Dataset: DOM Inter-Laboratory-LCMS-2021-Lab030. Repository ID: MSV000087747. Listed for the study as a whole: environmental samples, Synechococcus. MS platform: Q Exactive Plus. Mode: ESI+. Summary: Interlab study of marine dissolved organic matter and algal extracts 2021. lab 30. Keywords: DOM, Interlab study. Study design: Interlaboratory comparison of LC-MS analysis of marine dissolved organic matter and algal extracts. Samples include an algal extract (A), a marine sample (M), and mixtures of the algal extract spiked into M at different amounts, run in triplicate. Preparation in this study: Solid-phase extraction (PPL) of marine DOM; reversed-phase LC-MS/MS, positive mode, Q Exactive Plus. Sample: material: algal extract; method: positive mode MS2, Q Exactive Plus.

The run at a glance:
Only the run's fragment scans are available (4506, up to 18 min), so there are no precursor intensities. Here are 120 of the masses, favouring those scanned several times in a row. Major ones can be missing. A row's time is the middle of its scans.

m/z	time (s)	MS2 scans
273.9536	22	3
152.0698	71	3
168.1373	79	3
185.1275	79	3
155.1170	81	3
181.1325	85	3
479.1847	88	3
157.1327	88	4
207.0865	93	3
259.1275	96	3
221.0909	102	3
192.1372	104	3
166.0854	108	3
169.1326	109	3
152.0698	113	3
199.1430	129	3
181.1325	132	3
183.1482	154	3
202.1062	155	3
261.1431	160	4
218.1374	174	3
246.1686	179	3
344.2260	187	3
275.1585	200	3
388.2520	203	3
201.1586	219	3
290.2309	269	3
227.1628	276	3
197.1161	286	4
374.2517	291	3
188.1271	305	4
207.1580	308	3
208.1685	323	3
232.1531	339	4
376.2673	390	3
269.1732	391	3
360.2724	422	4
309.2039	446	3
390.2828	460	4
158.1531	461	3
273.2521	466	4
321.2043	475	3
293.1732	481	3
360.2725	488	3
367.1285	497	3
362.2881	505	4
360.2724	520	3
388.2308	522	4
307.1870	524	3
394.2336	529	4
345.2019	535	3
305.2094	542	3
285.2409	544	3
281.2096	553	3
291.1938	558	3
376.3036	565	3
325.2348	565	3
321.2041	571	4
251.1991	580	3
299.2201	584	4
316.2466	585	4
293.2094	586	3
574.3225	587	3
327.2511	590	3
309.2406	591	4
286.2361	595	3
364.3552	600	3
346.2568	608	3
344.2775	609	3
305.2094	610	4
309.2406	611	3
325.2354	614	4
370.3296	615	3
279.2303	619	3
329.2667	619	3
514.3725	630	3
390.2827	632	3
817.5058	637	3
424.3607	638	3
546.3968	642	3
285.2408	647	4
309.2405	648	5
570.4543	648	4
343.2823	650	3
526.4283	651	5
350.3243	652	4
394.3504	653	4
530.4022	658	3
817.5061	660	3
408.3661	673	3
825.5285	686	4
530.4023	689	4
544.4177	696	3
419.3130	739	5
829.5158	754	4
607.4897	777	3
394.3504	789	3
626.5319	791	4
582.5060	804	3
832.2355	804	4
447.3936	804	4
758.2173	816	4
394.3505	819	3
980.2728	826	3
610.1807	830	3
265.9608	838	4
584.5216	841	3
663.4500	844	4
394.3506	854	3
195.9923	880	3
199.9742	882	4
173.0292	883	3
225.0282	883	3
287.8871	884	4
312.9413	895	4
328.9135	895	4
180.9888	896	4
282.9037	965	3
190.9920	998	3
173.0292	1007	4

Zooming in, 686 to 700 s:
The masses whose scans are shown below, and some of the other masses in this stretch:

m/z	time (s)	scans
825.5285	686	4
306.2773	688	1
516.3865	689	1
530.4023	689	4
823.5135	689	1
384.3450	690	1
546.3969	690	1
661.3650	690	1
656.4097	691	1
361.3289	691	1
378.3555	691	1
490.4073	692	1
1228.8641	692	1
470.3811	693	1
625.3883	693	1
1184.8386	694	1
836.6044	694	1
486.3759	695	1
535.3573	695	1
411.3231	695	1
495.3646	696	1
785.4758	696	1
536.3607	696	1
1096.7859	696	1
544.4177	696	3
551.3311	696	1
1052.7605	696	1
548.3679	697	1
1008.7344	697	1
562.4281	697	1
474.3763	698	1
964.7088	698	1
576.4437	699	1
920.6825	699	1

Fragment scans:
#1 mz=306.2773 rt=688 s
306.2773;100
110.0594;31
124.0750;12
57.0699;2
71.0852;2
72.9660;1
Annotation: Tentatively 4-(tetradecylamino)phenol, CCCCCCCCCCCCCCNc1ccc(O)cc1 or a related isomer (C20H35NO, [M+H]+). Estimated probability 0.62. Likely class: Organonitrogen compounds.
Assigned peaks:
306.2773 C20H36NO+ precursor
124.0750 C7H10NO+ loss of C13H26
110.0594 C6H8NO+ loss of C14H28
71.0852 C5H11+
57.0699 C4H9+

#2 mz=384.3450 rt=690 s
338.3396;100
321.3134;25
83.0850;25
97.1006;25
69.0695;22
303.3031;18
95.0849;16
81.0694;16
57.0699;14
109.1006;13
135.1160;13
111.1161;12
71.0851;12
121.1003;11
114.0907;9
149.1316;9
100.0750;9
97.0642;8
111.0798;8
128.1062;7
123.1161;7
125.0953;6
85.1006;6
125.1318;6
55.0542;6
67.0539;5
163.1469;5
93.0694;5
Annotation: C23H46NO3+; most likely C23H45NO3 as [M+H]+. No structure assigned. Estimated probability 0.97.
Assigned peaks:
338.3396 C22H44NO+ loss of CH2O2
321.3134 C22H41O+ loss of CH5NO2
303.3031 C22H39+
163.1469 C12H19+
149.1316 C11H17+
135.1160 C10H15+
128.1062 C7H14NO+
125.1318 C9H17+
125.0953 C8H13O+
123.1161 C9H15+
121.1003 C9H13+
114.0907 C6H12NO+
111.1161 C8H15+
111.0798 C7H11O+
109.1006 C8H13+
100.0750 C5H10NO+
97.1006 C7H13+
97.0642 C6H9O+
95.0849 C7H11+
93.0694 C7H9+
85.1006 C6H13+
83.0850 C6H11+
81.0694 C6H9+
71.0851 C5H11+
69.0695 C5H9+
67.0539 C5H7+
57.0699 C4H9+
55.0542 C4H7+
Structure candidates for C23H45NO3 [M+H]+, most likely first:
0.14 23-amino-23-oxotricosanoic acid, NC(=O)CCCCCCCCCCCCCCCCCCCCCC(=O)O
0.86 not listed

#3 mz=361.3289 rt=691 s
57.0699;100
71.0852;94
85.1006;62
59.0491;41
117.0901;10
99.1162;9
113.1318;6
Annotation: Tentatively 1-[1-(1-dodecoxypropan-2-yloxy)propan-2-yloxy]propan-2-ol, CCCCCCCCCCCCOCC(C)OCC(C)OCC(C)O or a related isomer (C21H44O4, [M+H]+). Estimated probability 0.53.
Assigned peaks:
117.0901 C6H13O2+
113.1318 C8H17+
99.1162 C7H15+
85.1006 C6H13+
71.0852 C5H11+
59.0491 C3H7O+
57.0699 C4H9+

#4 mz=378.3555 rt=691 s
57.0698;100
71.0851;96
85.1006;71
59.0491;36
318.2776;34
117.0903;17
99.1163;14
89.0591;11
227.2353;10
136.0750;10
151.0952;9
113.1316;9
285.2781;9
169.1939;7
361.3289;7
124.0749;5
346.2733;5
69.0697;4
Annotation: Appears at about the same time as scan 3, and together they fit one molecule, C21H44O4, as [M+H]+ there and [M+NH4]+ here. Tentatively 1-[1-(1-dodecoxypropan-2-yloxy)propan-2-yloxy]propan-2-ol, CCCCCCCCCCCCOCC(C)OCC(C)OCC(C)O or a related isomer (C21H44O4, [M+NH4]+). Estimated probability 0.68.
Assigned peaks:
361.3289 C21H45O4+ loss of NH3
285.2781 C18H37O2+
169.1939 C12H25+
151.0952 C6H15O4+
117.0903 C6H13O2+
113.1316 C8H17+
99.1163 C7H15+
85.1006 C6H13+
71.0851 C5H11+
69.0697 C5H9+
59.0491 C3H7O+
57.0698 C4H9+

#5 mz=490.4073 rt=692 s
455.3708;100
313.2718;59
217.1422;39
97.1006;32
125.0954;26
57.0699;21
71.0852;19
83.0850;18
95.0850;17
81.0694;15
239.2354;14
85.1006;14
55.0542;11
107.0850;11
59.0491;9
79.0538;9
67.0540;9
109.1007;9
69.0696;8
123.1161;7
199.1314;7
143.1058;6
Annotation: Tentative composition C27H56NO6+.
Assigned peaks:
455.3708 C27H51O5+ loss of H2O + NH3
313.2718 C19H37O3+ loss of C8H19NO3
239.2354 C16H31O+
217.1422 C11H21O4+
199.1314 C11H19O3+
143.1058 C8H15O2+
125.0954 C8H13O+
123.1161 C9H15+
109.1007 C8H13+
107.0850 C8H11+
97.1006 C7H13+
95.0850 C7H11+
85.1006 C6H13+
83.0850 C6H11+
81.0694 C6H9+
79.0538 C6H7+
71.0852 C5H11+
69.0696 C5H9+
67.0540 C5H7+
59.0491 C3H7O+
57.0699 C4H9+
55.0542 C4H7+

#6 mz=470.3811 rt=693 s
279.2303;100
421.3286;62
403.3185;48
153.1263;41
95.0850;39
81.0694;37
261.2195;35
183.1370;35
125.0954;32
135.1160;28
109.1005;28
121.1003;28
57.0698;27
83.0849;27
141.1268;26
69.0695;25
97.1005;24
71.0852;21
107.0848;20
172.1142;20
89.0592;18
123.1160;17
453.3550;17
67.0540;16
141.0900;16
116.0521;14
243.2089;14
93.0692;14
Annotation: C27H52NO5+; most likely C27H48O5 as [M+NH4]+. No structure assigned. Estimated probability 0.79.
Assigned peaks:
453.3550 C27H49O5+ loss of NH3
421.3286 C26H45O4+
403.3185 C26H43O3+
279.2303 C18H31O2+ loss of C9H21NO3
243.2089 C18H27+
183.1370 C11H19O2+
153.1263 C10H17O+
141.1268 C9H17O+
141.0900 C8H13O2+
135.1160 C10H15+
125.0954 C8H13O+
123.1160 C9H15+
121.1003 C9H13+
109.1005 C8H13+
107.0848 C8H11+
97.1005 C7H13+
95.0850 C7H11+
93.0692 C7H9+
83.0849 C6H11+
81.0694 C6H9+
71.0852 C5H11+
69.0695 C5H9+
67.0540 C5H7+
57.0698 C4H9+

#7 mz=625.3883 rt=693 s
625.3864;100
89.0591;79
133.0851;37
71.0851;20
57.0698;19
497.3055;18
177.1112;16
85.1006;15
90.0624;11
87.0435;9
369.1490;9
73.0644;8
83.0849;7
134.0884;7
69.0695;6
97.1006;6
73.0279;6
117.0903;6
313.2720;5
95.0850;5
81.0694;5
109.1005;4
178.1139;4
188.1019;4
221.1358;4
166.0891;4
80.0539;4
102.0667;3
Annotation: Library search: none. Ranked ion formulas (unconfirmed): C32H58NaO10+, score 0.13. Low-mass fragments fit 133.0851 C6H13O3+, 117.0903 C6H13O2+, 109.1005 C8H13+, 97.1006 C7H13+, 95.0850 C7H11+, 89.0591 C4H9O2+, 87.0435 C4H7O2+, 85.1006 C6H13+, 83.0849 C6H11+, 81.0694 C6H9+, 73.0644 C4H9O+, 73.0279 C3H5O2+, 71.0851 C5H11+, 69.0695 C5H9+, 57.0698 C4H9+.

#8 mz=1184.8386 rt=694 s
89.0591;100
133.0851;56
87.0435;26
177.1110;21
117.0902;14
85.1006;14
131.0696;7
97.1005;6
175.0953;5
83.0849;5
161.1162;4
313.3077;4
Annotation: C58H122NO22+; most likely C58H118O22 as [M+NH4]+. No structure assigned. Estimated probability 0.75.
Assigned peaks:
313.3077 C20H41O2+
177.1110 C8H17O4+
175.0953 C8H15O4+
161.1162 C8H17O3+
133.0851 C6H13O3+
131.0696 C6H11O3+
117.0902 C6H13O2+
97.1005 C7H13+
89.0591 C4H9O2+
87.0435 C4H7O2+
85.1006 C6H13+
83.0849 C6H11+
Structure candidates for C58H118O22 [M+NH4]+, most likely first:
0.21 CCCCCCCCCCCCCCCCOCCOCCOCCOCCOCCOCCOCCOCCOCCOCCOCCOCCOCCOCCOCCOCCOCCOCCOCCOCCOCCO
0.79 not listed

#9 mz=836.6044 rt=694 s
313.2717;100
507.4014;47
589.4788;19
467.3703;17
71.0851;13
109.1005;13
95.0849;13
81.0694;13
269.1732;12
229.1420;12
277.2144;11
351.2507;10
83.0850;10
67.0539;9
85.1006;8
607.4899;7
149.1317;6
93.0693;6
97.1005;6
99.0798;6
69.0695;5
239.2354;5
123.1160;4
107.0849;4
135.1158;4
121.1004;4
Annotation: C44H86NO13+; most likely C44H82O13 as [M+NH4]+. No structure assigned. Estimated probability 0.88.
Assigned peaks:
467.3703 C28H51O5+
351.2507 C21H35O4+
313.2717 C19H37O3+
277.2144 C18H29O2+
269.1732 C15H25O4+
239.2354 C16H31O+
229.1420 C12H21O4+
149.1317 C11H17+
135.1158 C10H15+
123.1160 C9H15+
121.1004 C9H13+
109.1005 C8H13+
107.0849 C8H11+
99.0798 C6H11O+
97.1005 C7H13+
95.0849 C7H11+
93.0693 C7H9+
85.1006 C6H13+
83.0850 C6H11+
81.0694 C6H9+
71.0851 C5H11+
69.0695 C5H9+
67.0539 C5H7+

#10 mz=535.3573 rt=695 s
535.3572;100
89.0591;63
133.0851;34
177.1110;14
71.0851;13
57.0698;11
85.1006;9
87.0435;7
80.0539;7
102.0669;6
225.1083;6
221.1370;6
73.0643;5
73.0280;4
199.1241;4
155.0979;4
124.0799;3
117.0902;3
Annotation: Tentative composition C29H52NaO7+. Estimated probability 0.75.
Assigned peaks:
535.3572 C29H52NaO7+ precursor
225.1083 C10H18NaO4+
117.0902 C6H13O2+
87.0435 C4H7O2+
85.1006 C6H13+
73.0643 C4H9O+
73.0280 C3H5O2+
71.0851 C5H11+
57.0698 C4H9+

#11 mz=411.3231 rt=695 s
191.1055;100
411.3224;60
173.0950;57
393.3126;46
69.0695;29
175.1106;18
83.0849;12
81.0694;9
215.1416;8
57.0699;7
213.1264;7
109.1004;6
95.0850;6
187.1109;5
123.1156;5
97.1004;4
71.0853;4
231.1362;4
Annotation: Ion formula C28H43O2+; adduct and structure open. Estimated probability 1.00.
Assigned peaks:
411.3224 C28H43O2+ precursor
393.3126 C28H41O+ loss of H2O
231.1362 C15H19O2+ loss of C13H24
215.1416 C15H19O+ loss of C13H24O
213.1264 C15H17O+ loss of C13H26O
191.1055 C12H15O2+
187.1109 C13H15O+
175.1106 C12H15O+
173.0950 C12H13O+
123.1156 C9H15+
109.1004 C8H13+
97.1004 C7H13+
95.0850 C7H11+
83.0849 C6H11+
81.0694 C6H9+
71.0853 C5H11+
69.0695 C5H9+
57.0699 C4H9+
Structure candidates, most likely first:
0.10 C=C(CCC(C)C1CCC2C3=C(CCC21C)C1(C)CCC(O)CC1=CC3=O)C(C)C as [M+H]+ (in silico)
0.04 Ergosterol peroxide, CC(C)C(C)C=CC(C)C1CCC2C1(C)CCC1C23C=CC2(CC(O)CCC12C)OO3 as [M+H-H2O]+
0.86 not listed

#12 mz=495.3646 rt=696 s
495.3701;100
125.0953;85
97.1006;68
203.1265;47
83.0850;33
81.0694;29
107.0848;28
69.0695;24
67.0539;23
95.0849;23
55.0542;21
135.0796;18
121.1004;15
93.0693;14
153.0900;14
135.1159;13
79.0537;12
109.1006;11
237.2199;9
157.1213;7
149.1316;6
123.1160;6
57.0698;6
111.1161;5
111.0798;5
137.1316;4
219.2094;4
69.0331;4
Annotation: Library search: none. Ranked ion formulas (unconfirmed): C29H51O6+, score 0.89. Top candidate: [M+H]+ of C29H50O6. Under C29H51O6+: assigned product ions: 237.2199 C16H29O+, 219.2094 C16H27+, 203.1265 C10H19O4+, 157.1213 C9H17O2+, 153.0900 C9H13O2+, 149.1316 C11H17+, 137.1316 C10H17+, 135.1159 C10H15+, 135.0796 C9H11O+, 125.0953 C8H13O+, 123.1160 C9H15+, 121.1004 C9H13+, 111.1161 C8H15+, 111.0798 C7H11O+, 109.1006 C8H13+, 107.0848 C8H11+, 97.1006 C7H13+, 95.0849 C7H11+, 93.0693 C7H9+, 83.0850 C6H11+, 81.0694 C6H9+, 79.0537 C6H7+, 69.0695 C5H9+, 69.0331 C4H5O+, 67.0539 C5H7+, 57.0698 C4H9+, 55.0542 C4H7+.

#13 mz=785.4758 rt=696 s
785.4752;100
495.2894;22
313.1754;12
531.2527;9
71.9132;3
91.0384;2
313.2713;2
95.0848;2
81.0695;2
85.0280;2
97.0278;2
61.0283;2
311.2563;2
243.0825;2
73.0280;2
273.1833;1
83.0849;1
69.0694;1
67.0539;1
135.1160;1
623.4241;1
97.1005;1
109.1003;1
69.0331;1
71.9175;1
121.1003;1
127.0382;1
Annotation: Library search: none. No formula scored well. Low-mass fragments fit 135.1160 C10H15+, 97.0278 C5H5O2+, 95.0848 C7H11+, 91.0384 C3H7O3+, 85.0280 C4H5O2+, 83.0849 C6H11+, 81.0695 C6H9+, 73.0280 C3H5O2+, 69.0694 C5H9+, 67.0539 C5H7+, 61.0283 C2H5O2+.

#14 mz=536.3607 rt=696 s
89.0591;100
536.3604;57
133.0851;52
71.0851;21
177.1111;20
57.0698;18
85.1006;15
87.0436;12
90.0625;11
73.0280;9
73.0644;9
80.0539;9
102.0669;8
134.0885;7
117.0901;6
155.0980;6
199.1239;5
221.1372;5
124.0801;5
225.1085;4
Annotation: Tentative composition C29H52NaO7+. What was isolated is the M+1 isotope of that ion. Estimated probability 0.74.

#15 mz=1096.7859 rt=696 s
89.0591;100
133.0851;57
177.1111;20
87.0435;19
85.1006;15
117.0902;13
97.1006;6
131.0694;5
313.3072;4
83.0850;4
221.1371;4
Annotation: Tentatively CCCCCCCCCCCCCCCCOCCOCCOCCOCCOCCOCCOCCOCCOCCOCCOCCOCCOCCOCCOCCOCCOCCOCCOCCO or a related isomer (C54H110O20, [M+NH4]+). Estimated probability 0.51.
Assigned peaks:
221.1371 C10H21O5+
177.1111 C8H17O4+
133.0851 C6H13O3+
131.0694 C6H11O3+
117.0902 C6H13O2+
97.1006 C7H13+
89.0591 C4H9O2+
87.0435 C4H7O2+
85.1006 C6H13+
83.0850 C6H11+
Structure candidates for C54H110O20 [M+NH4]+, most likely first:
0.36 CCCCCCCCCCCCCCCCOCCOCCOCCOCCOCCOCCOCCOCCOCCOCCOCCOCCOCCOCCOCCOCCOCCOCCOCCO
0.64 not listed

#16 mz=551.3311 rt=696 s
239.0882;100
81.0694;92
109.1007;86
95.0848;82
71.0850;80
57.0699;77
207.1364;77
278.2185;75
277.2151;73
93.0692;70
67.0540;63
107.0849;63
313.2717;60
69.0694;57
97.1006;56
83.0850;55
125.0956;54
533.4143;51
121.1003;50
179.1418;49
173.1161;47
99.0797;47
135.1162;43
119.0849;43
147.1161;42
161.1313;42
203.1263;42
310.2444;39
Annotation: C29H52KO7+; most likely C29H52O7 as [M+K]+. No structure assigned. Another ion of the same compound would help confirm this. Estimated probability 0.82.
Assigned peaks:
313.2717 C19H37O3+
277.2151 C18H29O2+
207.1364 C13H19O2+
203.1263 C10H19O4+
179.1418 C12H19O+
173.1161 C9H17O3+
161.1313 C12H17+
147.1161 C11H15+
135.1162 C10H15+
125.0956 C8H13O+
121.1003 C9H13+
119.0849 C9H11+
109.1007 C8H13+
107.0849 C8H11+
99.0797 C6H11O+
97.1006 C7H13+
95.0848 C7H11+
93.0692 C7H9+
83.0850 C6H11+
81.0694 C6H9+
71.0850 C5H11+
69.0694 C5H9+
67.0540 C5H7+
57.0699 C4H9+

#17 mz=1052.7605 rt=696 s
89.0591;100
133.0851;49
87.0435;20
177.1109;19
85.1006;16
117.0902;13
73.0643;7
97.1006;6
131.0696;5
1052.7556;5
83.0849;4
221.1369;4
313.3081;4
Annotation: Tentatively CCCCCCCCCCCCCCCCOCCOCCOCCOCCOCCOCCOCCOCCOCCOCCOCCOCCOCCOCCOCCOCCOCCOCCO or a related isomer (C52H106O19, [M+NH4]+). Estimated probability 0.68.
Assigned peaks:
1052.7556 C52H110NO19+ precursor
313.3081 C20H41O2+
221.1369 C10H21O5+
177.1109 C8H17O4+
133.0851 C6H13O3+
131.0696 C6H11O3+
117.0902 C6H13O2+
97.1006 C7H13+
89.0591 C4H9O2+
87.0435 C4H7O2+
85.1006 C6H13+
83.0849 C6H11+
73.0643 C4H9O+

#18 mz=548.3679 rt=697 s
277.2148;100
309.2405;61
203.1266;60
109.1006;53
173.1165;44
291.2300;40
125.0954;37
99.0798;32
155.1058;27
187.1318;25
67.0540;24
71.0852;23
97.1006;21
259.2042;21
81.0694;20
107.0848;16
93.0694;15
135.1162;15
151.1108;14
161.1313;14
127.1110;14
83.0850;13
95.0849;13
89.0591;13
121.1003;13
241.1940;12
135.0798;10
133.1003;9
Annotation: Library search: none. Ranked ion formulas (unconfirmed): C28H55NO7P+, score 0.71. Top candidate: [M+H]+ of C28H54NO7P. Under C28H55NO7P+: assigned product ions: 309.2405 C19H33O3+, 291.2300 C19H31O2+, 277.2148 C18H29O2+, 259.2042 C18H27O+, 241.1940 C18H25+, 203.1266 C10H19O4+, 187.1318 C10H19O3+, 173.1165 C9H17O3+, 161.1313 C12H17+, 155.1058 C9H15O2+, 151.1108 C10H15O+, 135.1162 C10H15+, 135.0798 C9H11O+, 133.1003 C10H13+, 127.1110 C8H15O+, 125.0954 C8H13O+, 121.1003 C9H13+, 109.1006 C8H13+, 107.0848 C8H11+, 99.0798 C6H11O+, 97.1006 C7H13+, 95.0849 C7H11+, 93.0694 C7H9+, 83.0850 C6H11+, 81.0694 C6H9+, 71.0852 C5H11+, 67.0540 C5H7+.

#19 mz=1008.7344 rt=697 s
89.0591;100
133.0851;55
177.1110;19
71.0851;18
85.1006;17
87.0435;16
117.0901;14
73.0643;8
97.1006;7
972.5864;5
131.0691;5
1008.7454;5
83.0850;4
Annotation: Tentatively CCCCCCCCCCCCCCCCOCCOCCOCCOCCOCCOCCOCCOCCOCCOCCOCCOCCOCCOCCOCCOCCOCCO or a related isomer (C50H102O18, [M+NH4]+). Estimated probability 0.55.
Assigned peaks:
1008.7454 C50H106NO18+ precursor
177.1110 C8H17O4+
133.0851 C6H13O3+
131.0691 C6H11O3+
117.0901 C6H13O2+
97.1006 C7H13+
89.0591 C4H9O2+
87.0435 C4H7O2+
85.1006 C6H13+
83.0850 C6H11+
73.0643 C4H9O+
71.0851 C5H11+

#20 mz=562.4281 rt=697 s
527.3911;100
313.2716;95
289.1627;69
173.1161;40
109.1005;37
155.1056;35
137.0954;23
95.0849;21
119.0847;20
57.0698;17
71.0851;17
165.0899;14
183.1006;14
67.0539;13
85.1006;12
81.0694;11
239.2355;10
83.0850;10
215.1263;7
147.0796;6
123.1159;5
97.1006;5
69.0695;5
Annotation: C30H60NO8+; most likely C30H56O8 as [M+NH4]+. No structure assigned. Estimated probability 1.00.
Assigned peaks:
527.3911 C30H55O7+ loss of H2O + NH3
313.2716 C19H37O3+
289.1627 C14H25O6+
239.2355 C16H31O+
215.1263 C11H19O4+
183.1006 C10H15O3+
173.1161 C9H17O3+
165.0899 C10H13O2+
155.1056 C9H15O2+
147.0796 C10H11O+
137.0954 C9H13O+
123.1159 C9H15+
119.0847 C9H11+
109.1005 C8H13+
97.1006 C7H13+
95.0849 C7H11+
85.1006 C6H13+
83.0850 C6H11+
81.0694 C6H9+
71.0851 C5H11+
69.0695 C5H9+
67.0539 C5H7+
57.0698 C4H9+

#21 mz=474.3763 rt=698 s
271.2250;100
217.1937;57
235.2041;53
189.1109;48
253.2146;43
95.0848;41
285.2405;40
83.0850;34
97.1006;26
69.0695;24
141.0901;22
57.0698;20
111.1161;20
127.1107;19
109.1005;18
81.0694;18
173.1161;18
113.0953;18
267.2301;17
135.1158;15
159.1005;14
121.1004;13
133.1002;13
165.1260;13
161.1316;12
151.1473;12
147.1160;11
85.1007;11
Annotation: Ion formula C26H52NO6+; adduct and structure open. Estimated probability 0.97.
Assigned peaks:
285.2405 C17H33O3+ loss of C9H19NO3
271.2250 C16H31O3+
267.2301 C17H31O2+
253.2146 C16H29O2+
235.2041 C16H27O+
217.1937 C16H25+
189.1109 C9H17O4+
173.1161 C9H17O3+
165.1260 C11H17O+
161.1316 C12H17+
159.1005 C8H15O3+
151.1473 C11H19+
147.1160 C11H15+
141.0901 C8H13O2+
135.1158 C10H15+
133.1002 C10H13+
127.1107 C8H15O+
121.1004 C9H13+
113.0953 C7H13O+
111.1161 C8H15+
109.1005 C8H13+
97.1006 C7H13+
95.0848 C7H11+
85.1007 C6H13+
83.0850 C6H11+
81.0694 C6H9+
69.0695 C5H9+
57.0698 C4H9+

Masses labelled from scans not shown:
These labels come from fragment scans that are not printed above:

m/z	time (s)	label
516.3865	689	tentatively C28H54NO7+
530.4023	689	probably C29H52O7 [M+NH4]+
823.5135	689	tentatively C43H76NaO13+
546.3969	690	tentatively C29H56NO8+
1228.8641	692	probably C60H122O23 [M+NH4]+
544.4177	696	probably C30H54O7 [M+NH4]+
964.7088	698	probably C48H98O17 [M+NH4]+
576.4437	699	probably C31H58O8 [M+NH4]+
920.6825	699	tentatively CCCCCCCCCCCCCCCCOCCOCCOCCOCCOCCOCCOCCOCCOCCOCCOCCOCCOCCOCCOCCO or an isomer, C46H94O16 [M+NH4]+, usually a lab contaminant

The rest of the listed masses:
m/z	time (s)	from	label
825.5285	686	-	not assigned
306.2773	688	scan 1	tentatively 4-(tetradecylamino)phenol or an isomer, C20H35NO [M+H]+
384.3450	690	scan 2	probably C23H45NO3 [M+H]+
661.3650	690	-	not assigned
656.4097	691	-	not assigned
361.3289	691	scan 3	tentatively 1-[1-(1-dodecoxypropan-2-yloxy)propan-2-yloxy]propan-2-ol or an isomer, C21H44O4 [M+H]+, usually a lab contaminant
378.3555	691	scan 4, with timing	probably [M+NH4]+ of the molecule that gives 361.3289 (C21H44O4), usually a lab contaminant
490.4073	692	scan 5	tentatively C27H56NO6+
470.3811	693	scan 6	probably C27H48O5 [M+NH4]+
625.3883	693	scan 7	not assigned
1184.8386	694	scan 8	probably C58H118O22 [M+NH4]+
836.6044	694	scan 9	probably C44H82O13 [M+NH4]+
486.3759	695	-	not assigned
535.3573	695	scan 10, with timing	probably [M+Na]+ of the molecule that gives 551.3311 (C29H52O7)
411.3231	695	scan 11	C28H43O2+
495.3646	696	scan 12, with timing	probably [M+H-H2O]+ of the molecule that gives 551.3311 (C29H52O7)
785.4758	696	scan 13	not assigned
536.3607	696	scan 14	perhaps an isotope peak of C29H52NaO7+
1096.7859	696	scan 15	tentatively CCCCCCCCCCCCCCCCOCCOCCOCCOCCOCCOCCOCCOCCOCCOCCOCCOCCOCCOCCOCCOCCOCCOCCOCCO or an isomer, C54H110O20 [M+NH4]+, usually a lab contaminant
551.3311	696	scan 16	probably C29H52O7 [M+K]+
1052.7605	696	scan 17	tentatively CCCCCCCCCCCCCCCCOCCOCCOCCOCCOCCOCCOCCOCCOCCOCCOCCOCCOCCOCCOCCOCCOCCOCCO or an isomer, C52H106O19 [M+NH4]+, usually a lab contaminant
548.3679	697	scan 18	not assigned
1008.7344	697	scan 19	tentatively CCCCCCCCCCCCCCCCOCCOCCOCCOCCOCCOCCOCCOCCOCCOCCOCCOCCOCCOCCOCCOCCOCCO or an isomer, C50H102O18 [M+NH4]+, usually a lab contaminant
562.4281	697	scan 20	probably C30H56O8 [M+NH4]+
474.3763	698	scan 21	C26H52NO6+

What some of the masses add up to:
- At 691 s, 2 masses probably come from one molecule, tentatively 1-[1-(1-dodecoxypropan-2-yloxy)propan-2-yloxy]propan-2-ol or an isomer (C21H44O4), usually a lab contaminant: 361.3289 [M+H]+ and 378.3555 [M+NH4]+.
- At 696 s, 3 masses probably come from one molecule, C29H52O7: 551.3311 [M+K]+, 535.3573 [M+Na]+ and 495.3646 [M+H-H2O]+.